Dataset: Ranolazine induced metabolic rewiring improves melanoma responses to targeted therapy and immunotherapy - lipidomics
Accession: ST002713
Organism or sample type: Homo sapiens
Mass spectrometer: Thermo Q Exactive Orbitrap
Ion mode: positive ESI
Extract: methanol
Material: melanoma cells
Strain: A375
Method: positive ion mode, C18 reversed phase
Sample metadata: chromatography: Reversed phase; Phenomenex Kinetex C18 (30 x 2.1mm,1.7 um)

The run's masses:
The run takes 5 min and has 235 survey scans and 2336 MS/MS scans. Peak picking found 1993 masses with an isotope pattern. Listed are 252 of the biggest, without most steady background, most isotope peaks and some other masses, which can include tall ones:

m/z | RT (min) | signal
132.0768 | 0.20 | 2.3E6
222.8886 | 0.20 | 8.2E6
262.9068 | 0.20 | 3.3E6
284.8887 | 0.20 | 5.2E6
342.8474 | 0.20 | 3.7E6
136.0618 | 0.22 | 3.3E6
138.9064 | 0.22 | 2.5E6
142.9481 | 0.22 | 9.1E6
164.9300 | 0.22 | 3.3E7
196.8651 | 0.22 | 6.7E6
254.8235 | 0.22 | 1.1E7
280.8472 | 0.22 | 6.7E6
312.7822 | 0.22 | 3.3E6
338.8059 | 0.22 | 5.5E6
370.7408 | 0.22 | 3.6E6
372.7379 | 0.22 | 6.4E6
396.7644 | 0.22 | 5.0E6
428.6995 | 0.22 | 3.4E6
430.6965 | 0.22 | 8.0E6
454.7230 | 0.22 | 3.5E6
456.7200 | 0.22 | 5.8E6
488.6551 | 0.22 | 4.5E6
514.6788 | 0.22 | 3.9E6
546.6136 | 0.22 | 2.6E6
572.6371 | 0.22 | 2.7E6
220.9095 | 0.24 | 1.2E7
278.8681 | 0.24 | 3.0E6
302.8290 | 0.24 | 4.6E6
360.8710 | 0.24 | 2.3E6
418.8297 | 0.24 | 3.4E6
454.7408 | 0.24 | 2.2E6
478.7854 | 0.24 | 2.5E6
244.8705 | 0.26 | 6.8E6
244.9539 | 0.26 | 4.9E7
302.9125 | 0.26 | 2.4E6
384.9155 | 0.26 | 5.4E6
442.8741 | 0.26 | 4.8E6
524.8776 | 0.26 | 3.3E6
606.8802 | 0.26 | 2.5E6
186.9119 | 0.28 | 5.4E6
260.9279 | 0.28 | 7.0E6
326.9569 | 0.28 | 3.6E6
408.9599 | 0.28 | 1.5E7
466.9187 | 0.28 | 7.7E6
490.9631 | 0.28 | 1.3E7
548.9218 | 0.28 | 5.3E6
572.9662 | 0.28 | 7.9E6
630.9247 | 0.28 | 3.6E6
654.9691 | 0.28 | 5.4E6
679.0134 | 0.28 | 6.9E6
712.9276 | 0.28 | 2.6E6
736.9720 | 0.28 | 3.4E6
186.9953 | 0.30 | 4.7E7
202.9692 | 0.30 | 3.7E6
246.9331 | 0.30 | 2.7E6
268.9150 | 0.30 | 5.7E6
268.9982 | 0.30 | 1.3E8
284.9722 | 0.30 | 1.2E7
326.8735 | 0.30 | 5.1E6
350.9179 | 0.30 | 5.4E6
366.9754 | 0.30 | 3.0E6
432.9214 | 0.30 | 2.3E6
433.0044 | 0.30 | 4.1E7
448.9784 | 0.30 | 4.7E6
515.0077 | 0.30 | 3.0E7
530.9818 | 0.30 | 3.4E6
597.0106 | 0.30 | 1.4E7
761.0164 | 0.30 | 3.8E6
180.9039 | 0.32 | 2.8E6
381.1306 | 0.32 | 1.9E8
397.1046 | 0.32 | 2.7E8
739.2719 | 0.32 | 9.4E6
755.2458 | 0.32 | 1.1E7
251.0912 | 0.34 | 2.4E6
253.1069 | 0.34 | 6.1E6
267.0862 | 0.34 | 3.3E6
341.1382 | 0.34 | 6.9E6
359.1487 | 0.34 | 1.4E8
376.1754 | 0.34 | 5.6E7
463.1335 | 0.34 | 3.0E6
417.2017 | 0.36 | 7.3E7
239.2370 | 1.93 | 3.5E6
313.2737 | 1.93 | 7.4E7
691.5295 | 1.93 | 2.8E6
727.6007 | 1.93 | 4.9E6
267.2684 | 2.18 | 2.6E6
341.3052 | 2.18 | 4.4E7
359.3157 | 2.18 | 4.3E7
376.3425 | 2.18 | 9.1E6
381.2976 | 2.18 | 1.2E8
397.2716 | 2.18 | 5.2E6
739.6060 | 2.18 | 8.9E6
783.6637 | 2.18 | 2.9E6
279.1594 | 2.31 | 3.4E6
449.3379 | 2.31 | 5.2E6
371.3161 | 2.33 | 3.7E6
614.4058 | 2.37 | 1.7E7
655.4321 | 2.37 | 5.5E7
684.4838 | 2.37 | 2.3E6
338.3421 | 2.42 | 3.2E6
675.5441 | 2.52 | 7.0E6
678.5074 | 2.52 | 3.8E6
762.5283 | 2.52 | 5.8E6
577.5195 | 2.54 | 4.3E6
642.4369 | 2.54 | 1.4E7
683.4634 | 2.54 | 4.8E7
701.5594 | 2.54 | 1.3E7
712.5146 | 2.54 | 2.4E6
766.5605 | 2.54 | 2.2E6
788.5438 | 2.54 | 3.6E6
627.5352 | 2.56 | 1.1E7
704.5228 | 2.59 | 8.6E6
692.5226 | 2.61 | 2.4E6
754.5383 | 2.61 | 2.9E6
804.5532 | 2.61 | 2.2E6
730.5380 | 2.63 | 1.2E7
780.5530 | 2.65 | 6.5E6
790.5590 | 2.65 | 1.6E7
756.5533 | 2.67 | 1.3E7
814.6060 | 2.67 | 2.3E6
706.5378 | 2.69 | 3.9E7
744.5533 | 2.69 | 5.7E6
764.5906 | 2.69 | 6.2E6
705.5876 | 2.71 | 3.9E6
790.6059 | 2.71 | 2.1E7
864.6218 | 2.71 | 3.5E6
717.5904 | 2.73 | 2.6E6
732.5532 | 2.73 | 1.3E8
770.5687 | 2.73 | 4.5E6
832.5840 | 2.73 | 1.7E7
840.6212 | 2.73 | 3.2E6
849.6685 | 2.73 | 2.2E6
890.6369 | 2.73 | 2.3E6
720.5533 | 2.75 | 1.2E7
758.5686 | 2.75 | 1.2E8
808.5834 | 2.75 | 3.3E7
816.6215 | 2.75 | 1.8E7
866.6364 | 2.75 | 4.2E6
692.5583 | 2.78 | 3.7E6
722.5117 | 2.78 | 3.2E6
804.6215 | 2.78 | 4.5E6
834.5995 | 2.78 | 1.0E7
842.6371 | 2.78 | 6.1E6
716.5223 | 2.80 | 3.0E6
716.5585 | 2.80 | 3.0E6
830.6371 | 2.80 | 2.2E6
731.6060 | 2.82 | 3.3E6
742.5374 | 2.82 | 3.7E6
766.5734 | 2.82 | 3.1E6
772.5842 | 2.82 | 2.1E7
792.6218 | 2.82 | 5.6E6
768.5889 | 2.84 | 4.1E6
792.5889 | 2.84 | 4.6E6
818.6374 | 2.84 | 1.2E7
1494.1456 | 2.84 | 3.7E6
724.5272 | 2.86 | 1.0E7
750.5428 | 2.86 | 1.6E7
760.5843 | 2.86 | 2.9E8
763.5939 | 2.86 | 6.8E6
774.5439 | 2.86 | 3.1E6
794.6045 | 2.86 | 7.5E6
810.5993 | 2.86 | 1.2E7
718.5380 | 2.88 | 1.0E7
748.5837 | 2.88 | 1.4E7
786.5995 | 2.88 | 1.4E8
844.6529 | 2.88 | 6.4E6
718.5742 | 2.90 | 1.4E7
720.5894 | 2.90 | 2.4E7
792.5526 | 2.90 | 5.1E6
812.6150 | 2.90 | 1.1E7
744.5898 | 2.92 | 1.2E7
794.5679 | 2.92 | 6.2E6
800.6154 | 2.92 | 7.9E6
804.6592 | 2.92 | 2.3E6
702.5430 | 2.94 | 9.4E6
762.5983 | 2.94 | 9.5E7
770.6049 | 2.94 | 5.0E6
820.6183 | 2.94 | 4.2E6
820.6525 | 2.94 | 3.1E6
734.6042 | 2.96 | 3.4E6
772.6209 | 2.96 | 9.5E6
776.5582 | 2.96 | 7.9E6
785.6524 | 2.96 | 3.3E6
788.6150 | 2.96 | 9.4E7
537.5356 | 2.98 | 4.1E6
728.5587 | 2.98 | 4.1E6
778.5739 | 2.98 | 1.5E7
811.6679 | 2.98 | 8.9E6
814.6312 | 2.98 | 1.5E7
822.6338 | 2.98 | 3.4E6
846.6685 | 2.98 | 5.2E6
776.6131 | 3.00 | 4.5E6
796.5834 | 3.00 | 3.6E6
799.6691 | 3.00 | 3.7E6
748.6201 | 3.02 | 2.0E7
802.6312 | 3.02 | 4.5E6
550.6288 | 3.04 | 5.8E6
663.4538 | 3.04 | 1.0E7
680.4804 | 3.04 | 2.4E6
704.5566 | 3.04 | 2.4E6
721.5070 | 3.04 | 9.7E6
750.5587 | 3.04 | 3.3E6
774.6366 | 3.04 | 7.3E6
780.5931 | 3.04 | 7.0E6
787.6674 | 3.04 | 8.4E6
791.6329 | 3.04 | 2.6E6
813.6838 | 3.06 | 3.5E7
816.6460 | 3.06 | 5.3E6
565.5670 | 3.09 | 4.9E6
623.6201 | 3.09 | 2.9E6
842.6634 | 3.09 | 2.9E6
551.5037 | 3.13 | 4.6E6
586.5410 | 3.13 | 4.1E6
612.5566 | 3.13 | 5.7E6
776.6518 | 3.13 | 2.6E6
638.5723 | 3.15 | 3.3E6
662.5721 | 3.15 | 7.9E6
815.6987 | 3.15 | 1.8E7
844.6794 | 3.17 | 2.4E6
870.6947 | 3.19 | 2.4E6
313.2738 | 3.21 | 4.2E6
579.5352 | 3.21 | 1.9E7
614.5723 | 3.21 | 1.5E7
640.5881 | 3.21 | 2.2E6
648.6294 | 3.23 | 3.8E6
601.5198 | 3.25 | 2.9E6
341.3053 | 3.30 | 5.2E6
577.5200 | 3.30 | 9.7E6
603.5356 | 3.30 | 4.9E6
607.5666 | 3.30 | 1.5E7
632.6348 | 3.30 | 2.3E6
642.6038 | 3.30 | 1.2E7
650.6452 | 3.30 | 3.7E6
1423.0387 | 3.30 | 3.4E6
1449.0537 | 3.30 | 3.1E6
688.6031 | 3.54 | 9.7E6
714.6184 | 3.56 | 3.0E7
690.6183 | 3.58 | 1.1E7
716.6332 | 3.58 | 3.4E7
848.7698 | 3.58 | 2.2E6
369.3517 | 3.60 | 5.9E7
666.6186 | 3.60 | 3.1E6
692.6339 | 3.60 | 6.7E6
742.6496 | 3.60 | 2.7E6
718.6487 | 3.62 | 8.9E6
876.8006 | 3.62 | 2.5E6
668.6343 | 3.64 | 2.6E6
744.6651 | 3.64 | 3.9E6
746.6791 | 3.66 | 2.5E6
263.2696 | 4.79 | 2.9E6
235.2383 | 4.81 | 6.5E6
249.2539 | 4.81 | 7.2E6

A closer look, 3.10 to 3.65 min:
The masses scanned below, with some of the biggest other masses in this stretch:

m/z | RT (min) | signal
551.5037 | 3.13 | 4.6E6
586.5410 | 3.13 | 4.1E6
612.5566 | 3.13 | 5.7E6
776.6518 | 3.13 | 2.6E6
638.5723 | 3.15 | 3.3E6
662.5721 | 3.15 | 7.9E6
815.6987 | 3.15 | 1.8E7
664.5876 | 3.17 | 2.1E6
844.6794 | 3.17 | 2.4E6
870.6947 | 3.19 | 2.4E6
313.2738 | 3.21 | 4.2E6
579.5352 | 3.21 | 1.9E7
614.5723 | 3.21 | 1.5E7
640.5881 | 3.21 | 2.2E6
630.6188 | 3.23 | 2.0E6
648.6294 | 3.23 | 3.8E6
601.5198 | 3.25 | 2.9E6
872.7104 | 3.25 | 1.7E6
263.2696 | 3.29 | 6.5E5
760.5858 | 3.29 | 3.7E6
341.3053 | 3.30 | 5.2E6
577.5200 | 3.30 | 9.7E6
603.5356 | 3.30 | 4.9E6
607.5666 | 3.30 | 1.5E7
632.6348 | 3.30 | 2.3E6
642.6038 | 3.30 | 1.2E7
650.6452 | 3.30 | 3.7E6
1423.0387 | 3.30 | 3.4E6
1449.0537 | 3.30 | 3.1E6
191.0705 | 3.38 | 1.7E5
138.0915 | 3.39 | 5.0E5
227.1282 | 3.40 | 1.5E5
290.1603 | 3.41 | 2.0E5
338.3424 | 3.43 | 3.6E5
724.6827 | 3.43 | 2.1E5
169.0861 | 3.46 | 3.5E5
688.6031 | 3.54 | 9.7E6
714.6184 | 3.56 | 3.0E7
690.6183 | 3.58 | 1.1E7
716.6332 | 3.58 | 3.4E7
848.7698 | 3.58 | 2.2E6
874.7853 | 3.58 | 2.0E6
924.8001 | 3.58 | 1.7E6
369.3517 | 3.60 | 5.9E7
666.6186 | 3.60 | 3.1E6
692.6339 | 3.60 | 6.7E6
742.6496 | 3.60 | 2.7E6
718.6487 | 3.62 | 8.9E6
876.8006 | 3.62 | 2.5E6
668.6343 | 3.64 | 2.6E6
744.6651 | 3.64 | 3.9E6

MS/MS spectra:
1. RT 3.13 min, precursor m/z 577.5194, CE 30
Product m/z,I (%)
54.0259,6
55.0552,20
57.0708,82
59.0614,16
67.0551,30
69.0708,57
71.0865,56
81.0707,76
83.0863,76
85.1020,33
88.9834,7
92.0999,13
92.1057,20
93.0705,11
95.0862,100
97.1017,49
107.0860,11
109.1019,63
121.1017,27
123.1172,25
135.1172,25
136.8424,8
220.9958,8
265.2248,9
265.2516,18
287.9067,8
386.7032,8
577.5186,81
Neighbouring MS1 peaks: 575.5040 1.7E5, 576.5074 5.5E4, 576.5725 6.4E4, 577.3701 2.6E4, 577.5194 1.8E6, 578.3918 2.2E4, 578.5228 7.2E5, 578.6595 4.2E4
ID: Assigned product ions: 95.0862 C7H11+, 57.0708 C4H9+. C37H70O5, seen as [M+H-H2O]+: DG 34:1. Belongs to diacylglycerol.

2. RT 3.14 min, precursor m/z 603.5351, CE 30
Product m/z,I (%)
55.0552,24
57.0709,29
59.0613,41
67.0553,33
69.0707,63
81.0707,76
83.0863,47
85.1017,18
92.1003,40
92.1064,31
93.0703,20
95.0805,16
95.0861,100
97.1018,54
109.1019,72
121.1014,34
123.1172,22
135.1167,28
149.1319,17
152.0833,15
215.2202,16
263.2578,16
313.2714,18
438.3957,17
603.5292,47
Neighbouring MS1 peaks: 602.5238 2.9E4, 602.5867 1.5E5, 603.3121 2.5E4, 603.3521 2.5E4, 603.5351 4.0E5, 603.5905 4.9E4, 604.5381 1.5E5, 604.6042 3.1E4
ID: Fragment formulas: 109.1019 C8H13+, 95.0861 C7H11+, 81.0707 C6H9+. C39H71O4+; most likely C39H72O5 as [M+H-H2O]+. No structure assigned. Likely class: Glycerolipids.

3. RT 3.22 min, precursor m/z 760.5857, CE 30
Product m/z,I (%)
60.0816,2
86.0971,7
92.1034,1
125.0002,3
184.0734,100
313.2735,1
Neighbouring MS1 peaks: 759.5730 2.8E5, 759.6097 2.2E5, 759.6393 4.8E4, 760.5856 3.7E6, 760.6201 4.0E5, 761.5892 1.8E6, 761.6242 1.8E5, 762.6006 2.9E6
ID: Peaks explained: 184.0734 C5H15NO4P+, 86.0971 C5H12N+. Level 3: PC 34:1 | C42H82NO8P | [M+H]+. Only the total of carbons and double bonds is known.

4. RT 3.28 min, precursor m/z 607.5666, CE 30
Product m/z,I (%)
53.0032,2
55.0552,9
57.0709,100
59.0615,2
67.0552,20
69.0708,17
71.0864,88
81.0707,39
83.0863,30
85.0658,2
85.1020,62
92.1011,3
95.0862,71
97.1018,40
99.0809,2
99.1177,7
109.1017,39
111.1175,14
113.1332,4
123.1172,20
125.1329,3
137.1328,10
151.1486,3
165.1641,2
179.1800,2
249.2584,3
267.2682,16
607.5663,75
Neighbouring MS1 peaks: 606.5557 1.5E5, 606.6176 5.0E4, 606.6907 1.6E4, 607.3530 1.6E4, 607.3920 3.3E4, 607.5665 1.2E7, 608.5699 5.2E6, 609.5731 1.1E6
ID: Fragment formulas: 71.0864 C5H11+, 57.0709 C4H9+. C39H75O4+; most likely C39H76O5 as [M+H-H2O]+. No structure assigned. Likely class: Glycerolipids.

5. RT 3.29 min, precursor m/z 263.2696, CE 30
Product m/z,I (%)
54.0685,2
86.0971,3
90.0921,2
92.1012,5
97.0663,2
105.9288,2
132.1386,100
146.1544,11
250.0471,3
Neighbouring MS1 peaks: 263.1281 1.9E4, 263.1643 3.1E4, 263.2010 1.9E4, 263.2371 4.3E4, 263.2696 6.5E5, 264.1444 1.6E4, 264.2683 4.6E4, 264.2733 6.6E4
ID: Tentative composition C14H35N2O2+. This scan alone may not settle the call.

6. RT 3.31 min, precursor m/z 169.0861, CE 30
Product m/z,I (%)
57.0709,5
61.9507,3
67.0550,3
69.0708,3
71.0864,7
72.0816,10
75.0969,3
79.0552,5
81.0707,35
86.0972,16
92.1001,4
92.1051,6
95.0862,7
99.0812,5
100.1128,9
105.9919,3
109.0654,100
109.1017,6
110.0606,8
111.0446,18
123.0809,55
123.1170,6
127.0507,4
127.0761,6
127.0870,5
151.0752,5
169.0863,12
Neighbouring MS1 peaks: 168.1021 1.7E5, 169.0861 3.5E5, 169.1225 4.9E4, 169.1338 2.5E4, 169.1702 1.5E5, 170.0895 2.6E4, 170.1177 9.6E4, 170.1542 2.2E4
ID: Assigned product ions: 123.0809 C8H11O+, 111.0446 C6H7O2+, 109.0654 C7H9O+, 81.0707 C6H9+. Precursor ion composition C9H13O3+; no structure assigned.

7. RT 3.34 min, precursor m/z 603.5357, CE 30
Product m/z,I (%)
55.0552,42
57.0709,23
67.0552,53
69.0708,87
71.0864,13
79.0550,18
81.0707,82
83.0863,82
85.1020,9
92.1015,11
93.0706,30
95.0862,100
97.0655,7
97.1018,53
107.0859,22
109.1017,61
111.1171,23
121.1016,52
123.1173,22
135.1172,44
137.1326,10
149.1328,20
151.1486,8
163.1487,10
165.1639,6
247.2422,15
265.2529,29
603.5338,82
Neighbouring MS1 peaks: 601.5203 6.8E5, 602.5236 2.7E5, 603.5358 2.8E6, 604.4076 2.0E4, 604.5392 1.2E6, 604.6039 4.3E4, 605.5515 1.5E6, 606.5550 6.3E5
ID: Candidate ion formulas, none certain: C39H71O4+ 0.88. If right, neutral C39H70O4, [M+H]+. Under C39H71O4+: peaks explained: 95.0862 C7H11+, 83.0863 C6H11+, 69.0708 C5H9+. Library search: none.

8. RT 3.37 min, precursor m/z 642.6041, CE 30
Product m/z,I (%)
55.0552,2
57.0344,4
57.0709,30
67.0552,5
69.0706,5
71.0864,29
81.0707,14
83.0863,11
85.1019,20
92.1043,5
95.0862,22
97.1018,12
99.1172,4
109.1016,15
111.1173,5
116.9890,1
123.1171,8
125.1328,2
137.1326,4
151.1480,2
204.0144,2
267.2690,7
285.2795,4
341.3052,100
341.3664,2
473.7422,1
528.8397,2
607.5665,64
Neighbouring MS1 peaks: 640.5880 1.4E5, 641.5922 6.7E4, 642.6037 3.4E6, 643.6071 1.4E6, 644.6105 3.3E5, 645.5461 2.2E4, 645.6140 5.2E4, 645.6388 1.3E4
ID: Appears at about the same time as scan 4, and together they fit one molecule, C39H76O5, as [M+H-H2O]+ there and [M+NH4]+ here. Fragment formulas: 95.0862 C7H11+, 85.1019 C6H13+, 71.0864 C5H11+, 57.0709 C4H9+. The fragments point to diacylglycerol: DG 18:0_18:0, C39H76O5, [M+NH4]+. The spectrum gives chain length, not branching or attachment site.

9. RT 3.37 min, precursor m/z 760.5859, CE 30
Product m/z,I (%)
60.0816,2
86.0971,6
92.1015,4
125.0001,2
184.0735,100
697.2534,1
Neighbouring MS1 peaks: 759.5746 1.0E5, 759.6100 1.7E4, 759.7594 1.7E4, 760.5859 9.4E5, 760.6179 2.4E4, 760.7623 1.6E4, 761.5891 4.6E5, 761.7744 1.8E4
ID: Assigned ions: 184.0735 C5H15NO4P+, 86.0971 C5H12N+. [M+H]+ of PC 34:1, C42H82NO8P (rule-based lipid annotation).

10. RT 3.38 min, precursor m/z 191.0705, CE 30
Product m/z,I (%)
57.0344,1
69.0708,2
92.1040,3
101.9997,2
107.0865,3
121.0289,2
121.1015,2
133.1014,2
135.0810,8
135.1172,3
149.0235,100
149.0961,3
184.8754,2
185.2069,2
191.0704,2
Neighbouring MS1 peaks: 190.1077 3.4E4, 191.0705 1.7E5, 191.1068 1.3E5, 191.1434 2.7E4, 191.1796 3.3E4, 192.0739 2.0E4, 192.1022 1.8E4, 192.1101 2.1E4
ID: Fragments: 149.0235 C8H5O3+, 135.0810 C9H11O+. The ion is C11H11O3+.
Ranked candidates for C11H12O4 [M+H-H2O]+:
2-propoxycarbonylbenzoic acid, CCCOC(=O)c1ccccc1C(=O)O 12%
other 88%

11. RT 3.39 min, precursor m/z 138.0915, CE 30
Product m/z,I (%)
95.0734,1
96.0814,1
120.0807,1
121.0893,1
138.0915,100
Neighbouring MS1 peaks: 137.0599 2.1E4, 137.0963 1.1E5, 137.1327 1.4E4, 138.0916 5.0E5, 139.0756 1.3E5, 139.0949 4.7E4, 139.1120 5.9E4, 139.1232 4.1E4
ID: Fragment formulas: 120.0807 C8H10N+, 96.0814 C6H10N+. The ion is C8H12NO+.

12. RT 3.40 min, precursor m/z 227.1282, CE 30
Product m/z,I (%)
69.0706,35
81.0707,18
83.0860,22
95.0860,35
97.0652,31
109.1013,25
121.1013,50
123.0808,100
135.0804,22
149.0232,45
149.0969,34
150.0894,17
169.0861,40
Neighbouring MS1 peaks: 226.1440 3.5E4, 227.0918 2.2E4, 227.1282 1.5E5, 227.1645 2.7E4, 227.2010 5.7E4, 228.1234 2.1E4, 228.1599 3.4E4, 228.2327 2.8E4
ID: C12H19O4+; most likely C12H18O4 as [M+H]+. No structure assigned.
Ranked candidates for C12H18O4 [M+H]+:
bis(prop-2-enyl) hexanedioate, C=CCOC(=O)CCCCC(=O)OCC=C 11%
bis(prop-2-enyl) 2-propylpropanedioate, C=CCOC(=O)C(CCC)C(=O)OCC=C 5%
other 84%

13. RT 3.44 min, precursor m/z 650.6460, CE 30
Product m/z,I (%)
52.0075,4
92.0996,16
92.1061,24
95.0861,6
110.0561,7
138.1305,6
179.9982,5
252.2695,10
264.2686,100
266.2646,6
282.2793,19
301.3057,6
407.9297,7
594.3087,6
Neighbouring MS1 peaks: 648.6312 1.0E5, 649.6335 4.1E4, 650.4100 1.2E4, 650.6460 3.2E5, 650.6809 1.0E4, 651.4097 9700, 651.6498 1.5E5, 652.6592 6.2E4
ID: Assigned ions: 252.2695 C17H34N+, 95.0861 C7H11+. [M+H]+ of Cer 18:1;O2/24:0, C42H83NO3 (rule-based lipid annotation). Double-bond positions are not determined.

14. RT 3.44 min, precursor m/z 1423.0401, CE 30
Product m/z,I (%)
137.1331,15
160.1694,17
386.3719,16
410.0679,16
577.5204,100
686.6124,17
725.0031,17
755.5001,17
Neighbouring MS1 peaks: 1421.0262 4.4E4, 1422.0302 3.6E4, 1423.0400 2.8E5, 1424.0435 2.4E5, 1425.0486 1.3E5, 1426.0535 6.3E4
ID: Tentative composition C77H150NO17P2+. Much of the strong signal is not assigned to this ion.

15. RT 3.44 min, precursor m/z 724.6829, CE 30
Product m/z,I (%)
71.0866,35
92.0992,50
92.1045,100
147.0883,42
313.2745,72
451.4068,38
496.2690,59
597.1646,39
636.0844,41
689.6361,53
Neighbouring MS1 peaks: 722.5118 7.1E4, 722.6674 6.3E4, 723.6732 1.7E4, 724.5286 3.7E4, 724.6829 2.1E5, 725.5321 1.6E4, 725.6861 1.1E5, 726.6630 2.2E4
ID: The ion is C45H90NO5+. This scan alone may not settle the call. Much of the strong signal is not assigned to this ion.

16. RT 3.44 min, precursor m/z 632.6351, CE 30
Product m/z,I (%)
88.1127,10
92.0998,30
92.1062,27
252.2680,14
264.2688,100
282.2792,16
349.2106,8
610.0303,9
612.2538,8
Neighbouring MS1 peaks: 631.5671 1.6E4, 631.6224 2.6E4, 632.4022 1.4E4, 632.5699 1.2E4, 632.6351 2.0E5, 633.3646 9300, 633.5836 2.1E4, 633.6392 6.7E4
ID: Comes out with scan 13, and together they fit one molecule, C42H83NO3, as [M+H]+ there and [M+H-H2O]+ here. [M+H-H2O]+ of Cer 18:1;O2/24:0, C42H83NO3 (rule-based lipid annotation).

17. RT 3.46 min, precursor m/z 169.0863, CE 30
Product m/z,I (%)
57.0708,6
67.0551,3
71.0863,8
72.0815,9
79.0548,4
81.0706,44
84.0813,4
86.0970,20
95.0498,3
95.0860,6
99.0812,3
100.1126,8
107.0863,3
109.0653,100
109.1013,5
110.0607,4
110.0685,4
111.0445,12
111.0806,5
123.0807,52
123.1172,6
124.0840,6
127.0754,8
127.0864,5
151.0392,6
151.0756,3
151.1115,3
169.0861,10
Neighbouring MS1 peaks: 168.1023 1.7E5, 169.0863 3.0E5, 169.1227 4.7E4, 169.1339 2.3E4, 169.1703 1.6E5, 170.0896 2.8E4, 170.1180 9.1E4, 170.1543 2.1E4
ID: Fragment formulas: 123.0807 C8H11O+, 109.0653 C7H9O+. The ion is best explained as C9H13O3+.

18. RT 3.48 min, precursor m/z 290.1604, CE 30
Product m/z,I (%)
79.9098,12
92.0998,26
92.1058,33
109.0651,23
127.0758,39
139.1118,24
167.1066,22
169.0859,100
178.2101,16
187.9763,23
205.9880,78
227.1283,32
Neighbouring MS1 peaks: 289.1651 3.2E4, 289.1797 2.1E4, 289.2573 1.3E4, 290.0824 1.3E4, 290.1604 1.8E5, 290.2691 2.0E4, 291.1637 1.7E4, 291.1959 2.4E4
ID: Tentative composition C13H24NO6+. This spectrum alone may not be enough to confirm it.

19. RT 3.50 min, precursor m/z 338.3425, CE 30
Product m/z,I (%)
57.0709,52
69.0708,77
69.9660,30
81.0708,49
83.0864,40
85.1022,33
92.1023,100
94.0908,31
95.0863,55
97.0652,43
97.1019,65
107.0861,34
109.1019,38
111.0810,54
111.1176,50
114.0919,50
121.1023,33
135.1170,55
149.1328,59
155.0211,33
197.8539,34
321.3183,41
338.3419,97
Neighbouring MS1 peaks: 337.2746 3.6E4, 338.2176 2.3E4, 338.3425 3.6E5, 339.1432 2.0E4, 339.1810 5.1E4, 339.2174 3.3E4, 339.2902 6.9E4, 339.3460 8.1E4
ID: Precursor loses NH3 to 321.3183. Peaks explained: 97.1019 C7H13+, 69.0708 C5H9+. The ion is C22H44NO+. Likely class: Fatty Acyls.

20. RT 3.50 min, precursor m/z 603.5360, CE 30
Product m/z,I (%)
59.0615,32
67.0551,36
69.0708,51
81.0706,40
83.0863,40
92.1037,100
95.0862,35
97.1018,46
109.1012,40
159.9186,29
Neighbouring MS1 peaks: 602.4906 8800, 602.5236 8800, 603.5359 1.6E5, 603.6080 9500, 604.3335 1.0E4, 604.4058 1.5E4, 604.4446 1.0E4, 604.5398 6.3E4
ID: The ion is C39H71O4+. Likely class: Glycerolipids. This scan alone may not settle the call.

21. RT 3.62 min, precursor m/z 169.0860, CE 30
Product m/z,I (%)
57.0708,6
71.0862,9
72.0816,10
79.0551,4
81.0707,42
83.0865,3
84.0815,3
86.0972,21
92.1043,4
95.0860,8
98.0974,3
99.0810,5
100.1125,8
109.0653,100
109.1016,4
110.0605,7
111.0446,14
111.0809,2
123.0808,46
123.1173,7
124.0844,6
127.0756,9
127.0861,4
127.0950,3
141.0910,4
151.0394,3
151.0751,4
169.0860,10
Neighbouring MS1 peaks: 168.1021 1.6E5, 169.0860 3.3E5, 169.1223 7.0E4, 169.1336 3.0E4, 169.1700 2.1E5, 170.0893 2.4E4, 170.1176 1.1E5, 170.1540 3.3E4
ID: Precursor loses CH2O2 to 123.0808, C2H4O2 to 109.0653. By mass alone: 111.0446 C6H7O2+, 109.0653 C7H9O+, 95.0860 C7H11+, 81.0707 C6H9+, 71.0862 C5H11+. No formula scored well. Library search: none. The spectrum may be mixed.

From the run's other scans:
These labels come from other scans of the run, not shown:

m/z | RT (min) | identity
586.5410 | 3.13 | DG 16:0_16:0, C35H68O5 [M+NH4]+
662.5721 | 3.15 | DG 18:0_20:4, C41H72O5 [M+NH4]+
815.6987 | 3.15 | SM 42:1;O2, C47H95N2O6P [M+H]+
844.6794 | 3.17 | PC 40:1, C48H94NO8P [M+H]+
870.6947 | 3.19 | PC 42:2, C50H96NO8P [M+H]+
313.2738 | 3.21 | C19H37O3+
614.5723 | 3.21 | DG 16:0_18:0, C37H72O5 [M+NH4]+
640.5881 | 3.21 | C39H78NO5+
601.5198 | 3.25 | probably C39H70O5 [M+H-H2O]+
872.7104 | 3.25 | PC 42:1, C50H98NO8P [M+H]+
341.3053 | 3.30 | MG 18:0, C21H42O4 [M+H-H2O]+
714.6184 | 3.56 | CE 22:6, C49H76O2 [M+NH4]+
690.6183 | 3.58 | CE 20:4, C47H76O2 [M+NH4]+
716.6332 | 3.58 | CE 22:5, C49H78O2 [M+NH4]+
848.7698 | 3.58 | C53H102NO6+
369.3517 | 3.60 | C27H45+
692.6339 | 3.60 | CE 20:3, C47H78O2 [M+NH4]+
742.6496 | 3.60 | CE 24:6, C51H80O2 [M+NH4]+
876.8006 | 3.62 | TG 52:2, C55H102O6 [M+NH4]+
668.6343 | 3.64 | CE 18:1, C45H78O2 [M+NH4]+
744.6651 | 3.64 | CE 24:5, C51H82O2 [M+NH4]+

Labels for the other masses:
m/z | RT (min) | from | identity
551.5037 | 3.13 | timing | probably [M+H-H2O]+ of the molecule that gives 586.5410 (DG 16:0_16:0)
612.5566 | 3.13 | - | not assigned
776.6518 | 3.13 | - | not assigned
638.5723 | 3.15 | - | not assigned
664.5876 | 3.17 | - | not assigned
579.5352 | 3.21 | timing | probably [M+H-H2O]+ of the molecule that gives 614.5723 (DG 16:0_18:0)
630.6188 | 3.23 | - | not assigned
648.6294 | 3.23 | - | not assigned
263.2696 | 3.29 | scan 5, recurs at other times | tentatively C14H35N2O2+ (perhaps background, or a peak's tail)
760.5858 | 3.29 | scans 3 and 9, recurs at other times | PC 34:1, C42H82NO8P [M+H]+ (perhaps background, or a peak's tail)
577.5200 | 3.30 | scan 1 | putatively DG 34:1, C37H70O5 [M+H-H2O]+
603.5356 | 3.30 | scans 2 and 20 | probably C39H72O5 [M+H-H2O]+
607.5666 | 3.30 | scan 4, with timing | probably [M+H-H2O]+ of the molecule that gives 642.6038 (DG 18:0_18:0)
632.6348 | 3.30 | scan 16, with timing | probably [M+H-H2O]+ of the molecule that gives 650.6452 (Cer 18:1;O2/24:0)
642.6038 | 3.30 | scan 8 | DG 18:0_18:0, C39H76O5 [M+NH4]+
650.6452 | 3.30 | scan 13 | Cer 18:1;O2/24:0, C42H83NO3 [M+H]+
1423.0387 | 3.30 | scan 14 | tentatively C77H150NO17P2+ (the spectrum may be mixed)
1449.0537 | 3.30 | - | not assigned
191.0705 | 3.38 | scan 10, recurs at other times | C11H11O3+ (perhaps background, or a peak's tail)
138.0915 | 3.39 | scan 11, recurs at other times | C8H12NO+ (perhaps background, or a peak's tail)
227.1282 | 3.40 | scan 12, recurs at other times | probably C12H18O4 [M+H]+ (perhaps background, or a peak's tail)
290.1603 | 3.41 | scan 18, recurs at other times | tentatively C13H24NO6+ (perhaps background, or a peak's tail)
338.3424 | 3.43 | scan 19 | C22H44NO+
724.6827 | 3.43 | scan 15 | probably C45H90NO5+ (the spectrum may be mixed)
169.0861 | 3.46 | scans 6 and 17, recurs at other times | C9H13O3+ (perhaps background, or a peak's tail)
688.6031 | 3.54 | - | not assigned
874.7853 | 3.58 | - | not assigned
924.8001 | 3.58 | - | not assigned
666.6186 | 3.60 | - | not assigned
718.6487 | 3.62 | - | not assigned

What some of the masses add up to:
- At 3.13 min, 2 masses probably come from one molecule, DG 16:0_16:0 (C35H68O5): 586.5410 [M+NH4]+ and 551.5037 [M+H-H2O]+.
- At 3.21 min, 2 masses probably come from one molecule, DG 16:0_18:0 (C37H72O5): 614.5723 [M+NH4]+ and 579.5352 [M+H-H2O]+.
- At 3.30 min, 2 masses probably come from one molecule, DG 18:0_18:0 (C39H76O5): 642.6038 [M+NH4]+ and 607.5666 [M+H-H2O]+.
- At 3.30 min, 2 masses probably come from one molecule, Cer 18:1;O2/24:0 (C42H83NO3): 650.6452 [M+H]+ and 632.6348 [M+H-H2O]+.